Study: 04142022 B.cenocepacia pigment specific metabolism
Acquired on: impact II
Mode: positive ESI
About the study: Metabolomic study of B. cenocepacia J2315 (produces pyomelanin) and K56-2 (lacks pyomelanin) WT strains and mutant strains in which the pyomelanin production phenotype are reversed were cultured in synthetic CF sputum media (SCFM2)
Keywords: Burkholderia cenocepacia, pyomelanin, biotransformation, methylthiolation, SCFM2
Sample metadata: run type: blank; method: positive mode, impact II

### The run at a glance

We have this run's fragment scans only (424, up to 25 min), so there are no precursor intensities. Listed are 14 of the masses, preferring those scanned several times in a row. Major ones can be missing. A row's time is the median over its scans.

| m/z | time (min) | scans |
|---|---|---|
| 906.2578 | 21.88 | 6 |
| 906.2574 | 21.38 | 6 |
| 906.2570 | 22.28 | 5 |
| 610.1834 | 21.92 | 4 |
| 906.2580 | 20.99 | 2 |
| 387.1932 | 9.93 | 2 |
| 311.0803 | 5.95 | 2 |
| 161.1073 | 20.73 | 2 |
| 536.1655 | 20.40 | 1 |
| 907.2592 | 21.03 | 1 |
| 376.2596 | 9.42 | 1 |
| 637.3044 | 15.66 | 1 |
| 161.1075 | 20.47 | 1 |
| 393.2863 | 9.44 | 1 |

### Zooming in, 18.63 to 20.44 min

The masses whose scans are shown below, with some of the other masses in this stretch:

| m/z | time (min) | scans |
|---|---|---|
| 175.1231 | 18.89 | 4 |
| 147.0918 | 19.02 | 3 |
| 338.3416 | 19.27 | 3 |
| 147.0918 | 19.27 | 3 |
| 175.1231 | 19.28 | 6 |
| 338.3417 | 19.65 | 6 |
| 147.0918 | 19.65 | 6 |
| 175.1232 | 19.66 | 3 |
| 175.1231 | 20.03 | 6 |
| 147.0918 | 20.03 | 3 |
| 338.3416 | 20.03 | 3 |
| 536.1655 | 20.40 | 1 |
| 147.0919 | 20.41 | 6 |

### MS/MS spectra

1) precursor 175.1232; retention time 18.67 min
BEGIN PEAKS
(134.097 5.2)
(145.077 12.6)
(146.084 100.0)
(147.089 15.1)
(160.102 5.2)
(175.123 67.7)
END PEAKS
Likely formula C11H14N2 ([M+H]+, ion C11H15N2+). (p = 0.89).
Peak assignments:
  175.123 = C11H15N2+ (precursor)
  145.077 = C9H9N2+
  134.097 = C9H12N+
Chance of each structure:
  6-methyl-2-propyl-1H-benzimidazole, CCCc1nc2ccc(C)cc2[nH]1 as [M+H]+: 18%
  1-ethyl-2,3-dimethylbenzimidazol-3-ium, CCn1c(C)[n+](C)c2ccccc21 as [M]+: 3%
  not listed: 79%

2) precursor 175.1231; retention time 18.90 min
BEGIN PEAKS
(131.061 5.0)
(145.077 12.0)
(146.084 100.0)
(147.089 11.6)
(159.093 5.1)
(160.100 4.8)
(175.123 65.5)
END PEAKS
Likely formula C11H14N2 ([M+H]+, ion C11H15N2+). (p = 0.90).
Peak assignments:
  175.123 = C11H15N2+ (precursor)
  159.093 = C10H11N2+
  145.077 = C9H9N2+
  131.061 = C8H7N2+
Chance of each structure:
  6-methyl-2-propyl-1H-benzimidazole, CCCc1nc2ccc(C)cc2[nH]1 as [M+H]+: 19%
  1-ethyl-2,3-dimethylbenzimidazol-3-ium, CCn1c(C)[n+](C)c2ccccc21 as [M]+: 3%
  not listed: 78%

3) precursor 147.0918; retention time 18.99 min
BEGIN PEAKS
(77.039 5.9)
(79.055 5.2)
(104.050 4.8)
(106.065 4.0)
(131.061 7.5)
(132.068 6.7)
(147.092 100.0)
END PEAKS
Ion formula C9H11N2+; adduct and structure open. (p = 1.00).
Peak assignments:
  147.092 = C9H11N2+ (precursor)
  131.061 = C8H7N2+
  106.065 = C7H8N+
  104.050 = C7H6N+
  79.055 = C6H7+
  77.039 = C6H5+

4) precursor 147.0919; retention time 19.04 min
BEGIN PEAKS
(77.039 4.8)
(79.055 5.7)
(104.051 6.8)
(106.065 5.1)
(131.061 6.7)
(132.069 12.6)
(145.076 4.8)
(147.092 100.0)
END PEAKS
Ion formula C9H11N2+; adduct and structure open. (p = 1.00).
Peak assignments:
  147.092 = C9H11N2+ (precursor)
  131.061 = C8H7N2+
  106.065 = C7H8N+
  104.051 = C7H6N+
  79.055 = C6H7+
  77.039 = C6H5+

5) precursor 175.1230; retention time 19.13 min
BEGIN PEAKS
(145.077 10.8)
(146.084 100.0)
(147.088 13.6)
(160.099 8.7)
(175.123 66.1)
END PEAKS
Likely formula C11H14N2 ([M+H]+, ion C11H15N2+). (p = 0.90).
Peak assignments:
  175.123 = C11H15N2+ (precursor)
  145.077 = C9H9N2+
Chance of each structure:
  6-methyl-2-propyl-1H-benzimidazole, CCCc1nc2ccc(C)cc2[nH]1 as [M+H]+: 19%
  1-ethyl-2,3-dimethylbenzimidazol-3-ium, CCn1c(C)[n+](C)c2ccccc21 as [M]+: 3%
  not listed: 78%

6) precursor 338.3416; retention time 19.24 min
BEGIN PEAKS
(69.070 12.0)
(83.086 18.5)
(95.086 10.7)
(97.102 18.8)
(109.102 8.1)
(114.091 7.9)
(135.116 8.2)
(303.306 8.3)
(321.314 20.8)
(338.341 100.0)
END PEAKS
Level 3: C22H43NO | [M+H]+ | FA 22:1 amide or isomer. (fatty acid amide).
Peak assignments:
  338.341 = C22H44NO+ (precursor)
  321.314 = C22H41O+
  303.306 = C22H39+
  135.116 = C10H15+
  114.091 = C6H12NO+
  109.102 = C8H13+
  97.102 = C7H13+
  95.086 = C7H11+
  83.086 = C6H11+
  69.070 = C5H9+

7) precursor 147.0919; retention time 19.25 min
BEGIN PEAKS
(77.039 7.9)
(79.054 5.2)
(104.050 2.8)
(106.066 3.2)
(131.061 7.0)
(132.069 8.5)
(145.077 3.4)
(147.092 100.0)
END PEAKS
Ion formula C9H11N2+; adduct and structure open. (p = 1.00).
Peak assignments:
  147.092 = C9H11N2+ (precursor)
  131.061 = C8H7N2+
  106.066 = C7H8N+
  104.050 = C7H6N+
  79.054 = C6H7+
  77.039 = C6H5+

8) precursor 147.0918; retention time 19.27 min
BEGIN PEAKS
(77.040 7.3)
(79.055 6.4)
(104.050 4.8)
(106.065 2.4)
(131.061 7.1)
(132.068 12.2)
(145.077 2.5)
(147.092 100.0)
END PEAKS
Likely formula C9H10N2 ([M+H]+, ion C9H11N2+). (p = 1.00).
Peak assignments:
  147.092 = C9H11N2+ (precursor)
  131.061 = C8H7N2+
  106.065 = C7H8N+
  104.050 = C7H6N+
  79.055 = C6H7+
  77.040 = C6H5+

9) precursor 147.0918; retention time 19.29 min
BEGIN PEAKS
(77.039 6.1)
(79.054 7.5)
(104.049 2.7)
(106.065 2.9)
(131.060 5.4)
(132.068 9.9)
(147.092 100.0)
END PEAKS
Likely formula C9H10N2 ([M+H]+, ion C9H11N2+). (p = 1.00).
Peak assignments:
  147.092 = C9H11N2+ (precursor)
  131.060 = C8H7N2+
  106.065 = C7H8N+
  104.049 = C7H6N+
  79.054 = C6H7+
  77.039 = C6H5+

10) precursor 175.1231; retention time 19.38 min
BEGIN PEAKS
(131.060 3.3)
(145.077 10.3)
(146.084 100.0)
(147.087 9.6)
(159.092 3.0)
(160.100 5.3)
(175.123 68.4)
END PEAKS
Likely formula C11H14N2 ([M+H]+, ion C11H15N2+). (p = 0.90).
Peak assignments:
  175.123 = C11H15N2+ (precursor)
  145.077 = C9H9N2+
Chance of each structure:
  6-methyl-2-propyl-1H-benzimidazole, CCCc1nc2ccc(C)cc2[nH]1 as [M+H]+: 19%
  1-ethyl-2,3-dimethylbenzimidazol-3-ium, CCn1c(C)[n+](C)c2ccccc21 as [M]+: 3%
  not listed: 78%

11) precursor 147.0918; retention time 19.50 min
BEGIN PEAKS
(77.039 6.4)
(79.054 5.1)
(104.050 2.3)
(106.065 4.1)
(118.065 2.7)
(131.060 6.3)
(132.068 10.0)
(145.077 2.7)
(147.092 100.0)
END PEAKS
Ion formula C9H11N2+; adduct and structure open. (p = 1.00).
Peak assignments:
  147.092 = C9H11N2+ (precursor)
  131.060 = C8H7N2+
  118.065 = C8H8N+
  106.065 = C7H8N+
  104.050 = C7H6N+
  79.054 = C6H7+
  77.039 = C6H5+

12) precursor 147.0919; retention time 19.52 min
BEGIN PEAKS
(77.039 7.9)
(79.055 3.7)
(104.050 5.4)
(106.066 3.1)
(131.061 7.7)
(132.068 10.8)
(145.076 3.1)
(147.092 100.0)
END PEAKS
Likely formula C9H10N2 ([M+H]+, ion C9H11N2+). (p = 1.00).
Peak assignments:
  147.092 = C9H11N2+ (precursor)
  131.061 = C8H7N2+
  106.066 = C7H8N+
  104.050 = C7H6N+
  79.055 = C6H7+
  77.039 = C6H5+

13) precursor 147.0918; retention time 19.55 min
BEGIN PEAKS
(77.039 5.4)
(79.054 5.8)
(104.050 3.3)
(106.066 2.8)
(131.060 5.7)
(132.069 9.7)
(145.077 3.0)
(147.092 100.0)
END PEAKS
Likely formula C9H10N2 ([M+H]+, ion C9H11N2+). (p = 1.00).
Peak assignments:
  147.092 = C9H11N2+ (precursor)
  131.060 = C8H7N2+
  106.066 = C7H8N+
  104.050 = C7H6N+
  79.054 = C6H7+
  77.039 = C6H5+

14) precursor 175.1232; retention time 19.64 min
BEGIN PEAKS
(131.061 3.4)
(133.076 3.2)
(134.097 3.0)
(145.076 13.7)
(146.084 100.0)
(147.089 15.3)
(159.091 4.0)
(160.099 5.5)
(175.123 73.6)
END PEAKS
Likely formula C11H14N2 ([M+H]+, ion C11H15N2+). (p = 0.90).
Peak assignments:
  175.123 = C11H15N2+ (precursor)
  159.091 = C10H11N2+
  145.076 = C9H9N2+
Chance of each structure:
  6-methyl-2-propyl-1H-benzimidazole, CCCc1nc2ccc(C)cc2[nH]1 as [M+H]+: 19%
  1-ethyl-2,3-dimethylbenzimidazol-3-ium, CCn1c(C)[n+](C)c2ccccc21 as [M]+: 3%
  not listed: 78%

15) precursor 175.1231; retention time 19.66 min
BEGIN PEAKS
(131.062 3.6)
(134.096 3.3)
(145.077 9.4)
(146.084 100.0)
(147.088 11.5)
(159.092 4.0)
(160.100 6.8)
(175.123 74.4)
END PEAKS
Likely formula C11H14N2 ([M+H]+, ion C11H15N2+). (p = 0.90).
Peak assignments:
  175.123 = C11H15N2+ (precursor)
  159.092 = C10H11N2+
  145.077 = C9H9N2+
Chance of each structure:
  6-methyl-2-propyl-1H-benzimidazole, CCCc1nc2ccc(C)cc2[nH]1 as [M+H]+: 19%
  1-ethyl-2,3-dimethylbenzimidazol-3-ium, CCn1c(C)[n+](C)c2ccccc21 as [M]+: 3%
  not listed: 78%

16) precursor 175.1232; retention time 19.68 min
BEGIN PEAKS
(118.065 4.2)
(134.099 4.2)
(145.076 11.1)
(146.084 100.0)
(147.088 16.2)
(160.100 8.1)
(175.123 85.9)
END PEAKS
Likely formula C11H14N2 ([M+H]+, ion C11H15N2+). (p = 0.89).
Peak assignments:
  175.123 = C11H15N2+ (precursor)
  145.076 = C9H9N2+
  118.065 = C8H8N+
Chance of each structure:
  6-methyl-2-propyl-1H-benzimidazole, CCCc1nc2ccc(C)cc2[nH]1 as [M+H]+: 18%
  1-ethyl-2,3-dimethylbenzimidazol-3-ium, CCn1c(C)[n+](C)c2ccccc21 as [M]+: 3%
  not listed: 79%

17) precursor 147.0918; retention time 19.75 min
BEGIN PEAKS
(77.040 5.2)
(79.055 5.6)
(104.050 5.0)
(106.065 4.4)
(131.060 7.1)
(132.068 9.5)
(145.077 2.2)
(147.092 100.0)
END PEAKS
Ion formula C9H11N2+; adduct and structure open. (p = 1.00).
Peak assignments:
  147.092 = C9H11N2+ (precursor)
  131.060 = C8H7N2+
  106.065 = C7H8N+
  104.050 = C7H6N+
  79.055 = C6H7+
  77.040 = C6H5+

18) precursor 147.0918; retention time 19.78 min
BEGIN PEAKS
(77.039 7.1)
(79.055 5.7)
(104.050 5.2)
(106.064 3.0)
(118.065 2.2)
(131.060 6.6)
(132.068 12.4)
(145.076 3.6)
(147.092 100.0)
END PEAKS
Likely formula C9H10N2 ([M+H]+, ion C9H11N2+). (p = 1.00).
Peak assignments:
  147.092 = C9H11N2+ (precursor)
  131.060 = C8H7N2+
  118.065 = C8H8N+
  106.064 = C7H8N+
  104.050 = C7H6N+
  79.055 = C6H7+
  77.039 = C6H5+

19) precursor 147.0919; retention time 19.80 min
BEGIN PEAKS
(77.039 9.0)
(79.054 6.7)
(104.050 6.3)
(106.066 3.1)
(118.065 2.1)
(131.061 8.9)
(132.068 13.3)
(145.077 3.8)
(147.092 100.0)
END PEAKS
Likely formula C9H10N2 ([M+H]+, ion C9H11N2+). (p = 1.00).
Peak assignments:
  147.092 = C9H11N2+ (precursor)
  131.061 = C8H7N2+
  118.065 = C8H8N+
  106.066 = C7H8N+
  104.050 = C7H6N+
  79.054 = C6H7+
  77.039 = C6H5+

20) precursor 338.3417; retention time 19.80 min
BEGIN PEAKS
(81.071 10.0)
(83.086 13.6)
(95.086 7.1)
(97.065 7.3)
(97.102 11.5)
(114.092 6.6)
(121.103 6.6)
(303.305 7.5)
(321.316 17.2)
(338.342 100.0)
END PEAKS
C22H43NO, [M+H]+: FA 22:1 amide or an isomer (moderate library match). (fatty acid amide).
Peak assignments:
  338.342 = C22H44NO+ (precursor)
  321.316 = C22H41O+
  303.305 = C22H39+
  114.092 = C6H12NO+
  97.102 = C7H13+
  95.086 = C7H11+
  83.086 = C6H11+
  81.071 = C6H9+

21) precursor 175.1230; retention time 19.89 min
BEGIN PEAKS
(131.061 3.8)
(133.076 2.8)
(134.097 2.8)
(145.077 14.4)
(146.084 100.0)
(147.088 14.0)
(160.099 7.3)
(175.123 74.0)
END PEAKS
Likely formula C11H14N2 ([M+H]+, ion C11H15N2+). (p = 0.90).
Peak assignments:
  175.123 = C11H15N2+ (precursor)
  145.077 = C9H9N2+
Chance of each structure:
  6-methyl-2-propyl-1H-benzimidazole, CCCc1nc2ccc(C)cc2[nH]1 as [M+H]+: 18%
  1-ethyl-2,3-dimethylbenzimidazol-3-ium, CCn1c(C)[n+](C)c2ccccc21 as [M]+: 3%
  not listed: 79%

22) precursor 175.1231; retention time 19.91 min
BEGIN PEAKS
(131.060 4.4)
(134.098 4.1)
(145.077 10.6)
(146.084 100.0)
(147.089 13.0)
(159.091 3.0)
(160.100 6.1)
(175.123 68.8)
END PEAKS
Likely formula C11H14N2 ([M+H]+, ion C11H15N2+). (p = 0.90).
Peak assignments:
  175.123 = C11H15N2+ (precursor)
  145.077 = C9H9N2+
  131.060 = C8H7N2+
Chance of each structure:
  6-methyl-2-propyl-1H-benzimidazole, CCCc1nc2ccc(C)cc2[nH]1 as [M+H]+: 19%
  1-ethyl-2,3-dimethylbenzimidazol-3-ium, CCn1c(C)[n+](C)c2ccccc21 as [M]+: 3%
  not listed: 78%

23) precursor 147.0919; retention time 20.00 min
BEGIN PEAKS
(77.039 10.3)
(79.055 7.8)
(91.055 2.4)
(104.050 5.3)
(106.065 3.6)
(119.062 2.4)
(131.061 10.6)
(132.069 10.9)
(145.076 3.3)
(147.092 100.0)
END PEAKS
Ion formula C9H11N2+; adduct and structure open. (p = 1.00).
Peak assignments:
  147.092 = C9H11N2+ (precursor)
  131.061 = C8H7N2+
  106.065 = C7H8N+
  104.050 = C7H6N+
  91.055 = C7H7+
  79.055 = C6H7+
  77.039 = C6H5+

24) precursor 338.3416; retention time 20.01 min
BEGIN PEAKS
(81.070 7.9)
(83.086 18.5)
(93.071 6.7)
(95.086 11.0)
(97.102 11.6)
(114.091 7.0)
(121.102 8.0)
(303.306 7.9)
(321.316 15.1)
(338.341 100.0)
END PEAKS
Tentative: FA 22:1 amide (C22H43NO, [M+H]+). Compound class: fatty acid amide.
Peak assignments:
  338.341 = C22H44NO+ (precursor)
  321.316 = C22H41O+
  303.306 = C22H39+
  121.102 = C9H13+
  114.091 = C6H12NO+
  97.102 = C7H13+
  95.086 = C7H11+
  93.071 = C7H9+
  83.086 = C6H11+
  81.070 = C6H9+

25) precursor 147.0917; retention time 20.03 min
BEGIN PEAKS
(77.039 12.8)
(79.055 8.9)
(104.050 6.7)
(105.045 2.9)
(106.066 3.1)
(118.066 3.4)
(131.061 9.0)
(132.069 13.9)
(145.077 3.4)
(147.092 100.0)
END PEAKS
Likely formula C9H10N2 ([M+H]+, ion C9H11N2+). (p = 0.99).
Peak assignments:
  147.092 = C9H11N2+ (precursor)
  131.061 = C8H7N2+
  118.066 = C8H8N+
  106.066 = C7H8N+
  105.045 = C6H5N2+
  104.050 = C7H6N+
  79.055 = C6H7+
  77.039 = C6H5+

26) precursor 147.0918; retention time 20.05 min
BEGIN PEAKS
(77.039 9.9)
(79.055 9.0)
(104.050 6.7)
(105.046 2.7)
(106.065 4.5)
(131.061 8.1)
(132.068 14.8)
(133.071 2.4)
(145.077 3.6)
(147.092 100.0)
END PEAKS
Ion formula C9H11N2+; adduct and structure open. (p = 1.00).
Peak assignments:
  147.092 = C9H11N2+ (precursor)
  131.061 = C8H7N2+
  106.065 = C7H8N+
  105.046 = C6H5N2+
  104.050 = C7H6N+
  79.055 = C6H7+
  77.039 = C6H5+

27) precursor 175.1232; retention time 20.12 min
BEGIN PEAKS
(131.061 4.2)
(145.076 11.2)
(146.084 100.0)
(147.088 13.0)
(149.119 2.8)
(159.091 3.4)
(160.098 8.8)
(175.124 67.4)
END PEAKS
Likely formula C11H14N2 ([M+H]+, ion C11H15N2+). (p = 0.90).
Peak assignments:
  175.124 = C11H15N2+ (precursor)
  145.076 = C9H9N2+
  131.061 = C8H7N2+
Chance of each structure:
  6-methyl-2-propyl-1H-benzimidazole, CCCc1nc2ccc(C)cc2[nH]1 as [M+H]+: 19%
  1-ethyl-2,3-dimethylbenzimidazol-3-ium, CCn1c(C)[n+](C)c2ccccc21 as [M]+: 3%
  not listed: 78%

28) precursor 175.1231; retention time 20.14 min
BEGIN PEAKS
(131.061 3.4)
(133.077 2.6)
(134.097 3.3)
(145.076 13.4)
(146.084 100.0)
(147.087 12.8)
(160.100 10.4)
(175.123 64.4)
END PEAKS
Likely formula C11H14N2 ([M+H]+, ion C11H15N2+). (p = 0.90).
Peak assignments:
  175.123 = C11H15N2+ (precursor)
  145.076 = C9H9N2+
Chance of each structure:
  6-methyl-2-propyl-1H-benzimidazole, CCCc1nc2ccc(C)cc2[nH]1 as [M+H]+: 19%
  1-ethyl-2,3-dimethylbenzimidazol-3-ium, CCn1c(C)[n+](C)c2ccccc21 as [M]+: 3%
  not listed: 78%

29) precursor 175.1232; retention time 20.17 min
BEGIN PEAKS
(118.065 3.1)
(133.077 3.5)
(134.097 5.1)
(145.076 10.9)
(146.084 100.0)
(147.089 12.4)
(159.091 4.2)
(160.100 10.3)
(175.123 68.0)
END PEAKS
Likely formula C11H14N2 ([M+H]+, ion C11H15N2+). (p = 0.91).
Peak assignments:
  175.123 = C11H15N2+ (precursor)
  159.091 = C10H11N2+
  145.076 = C9H9N2+
  134.097 = C9H12N+
Chance of each structure:
  6-methyl-2-propyl-1H-benzimidazole, CCCc1nc2ccc(C)cc2[nH]1 as [M+H]+: 19%
  1-ethyl-2,3-dimethylbenzimidazol-3-ium, CCn1c(C)[n+](C)c2ccccc21 as [M]+: 3%
  not listed: 78%

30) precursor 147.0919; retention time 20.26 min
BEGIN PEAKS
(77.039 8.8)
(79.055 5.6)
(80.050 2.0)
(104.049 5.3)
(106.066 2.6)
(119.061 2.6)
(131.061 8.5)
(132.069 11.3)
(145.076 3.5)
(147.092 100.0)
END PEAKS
Likely formula C9H10N2 ([M+H]+, ion C9H11N2+). (p = 1.00).
Peak assignments:
  147.092 = C9H11N2+ (precursor)
  131.061 = C8H7N2+
  119.061 = C7H7N2+
  106.066 = C7H8N+
  104.049 = C7H6N+
  80.050 = C5H6N+
  79.055 = C6H7+
  77.039 = C6H5+

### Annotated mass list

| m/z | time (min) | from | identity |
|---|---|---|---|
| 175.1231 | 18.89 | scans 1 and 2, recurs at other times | probably C11H14N2 [M+H]+ (perhaps background, or a peak's tail) |
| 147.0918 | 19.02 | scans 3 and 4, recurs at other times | C9H11N2+ (perhaps background, or a peak's tail) |
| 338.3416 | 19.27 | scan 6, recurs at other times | tentatively FA 22:1 amide or an isomer, C22H43NO [M+H]+, usually a lab contaminant (perhaps background, or a peak's tail) |
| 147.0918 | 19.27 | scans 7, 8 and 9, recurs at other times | probably C9H10N2 [M+H]+ (perhaps background, or a peak's tail) |
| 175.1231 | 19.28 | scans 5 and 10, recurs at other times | probably C11H14N2 [M+H]+ (perhaps background, or a peak's tail) |
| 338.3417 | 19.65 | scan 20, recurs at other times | tentatively FA 22:1 amide or an isomer, C22H43NO [M+H]+, usually a lab contaminant (perhaps background, or a peak's tail) |
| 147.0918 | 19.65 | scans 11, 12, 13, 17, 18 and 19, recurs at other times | probably C9H10N2 [M+H]+ (perhaps background, or a peak's tail) |
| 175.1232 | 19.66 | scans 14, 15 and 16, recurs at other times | probably C11H14N2 [M+H]+ (perhaps background, or a peak's tail) |
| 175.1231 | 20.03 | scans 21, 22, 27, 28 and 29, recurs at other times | probably C11H14N2 [M+H]+ (perhaps background, or a peak's tail) |
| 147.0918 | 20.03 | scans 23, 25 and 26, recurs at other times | probably C9H10N2 [M+H]+ (perhaps background, or a peak's tail) |
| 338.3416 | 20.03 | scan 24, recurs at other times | tentatively FA 22:1 amide or an isomer, C22H43NO [M+H]+, usually a lab contaminant (perhaps background, or a peak's tail) |
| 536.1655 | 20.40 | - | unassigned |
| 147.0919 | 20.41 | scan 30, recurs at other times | probably C9H10N2 [M+H]+ (perhaps background, or a peak's tail) |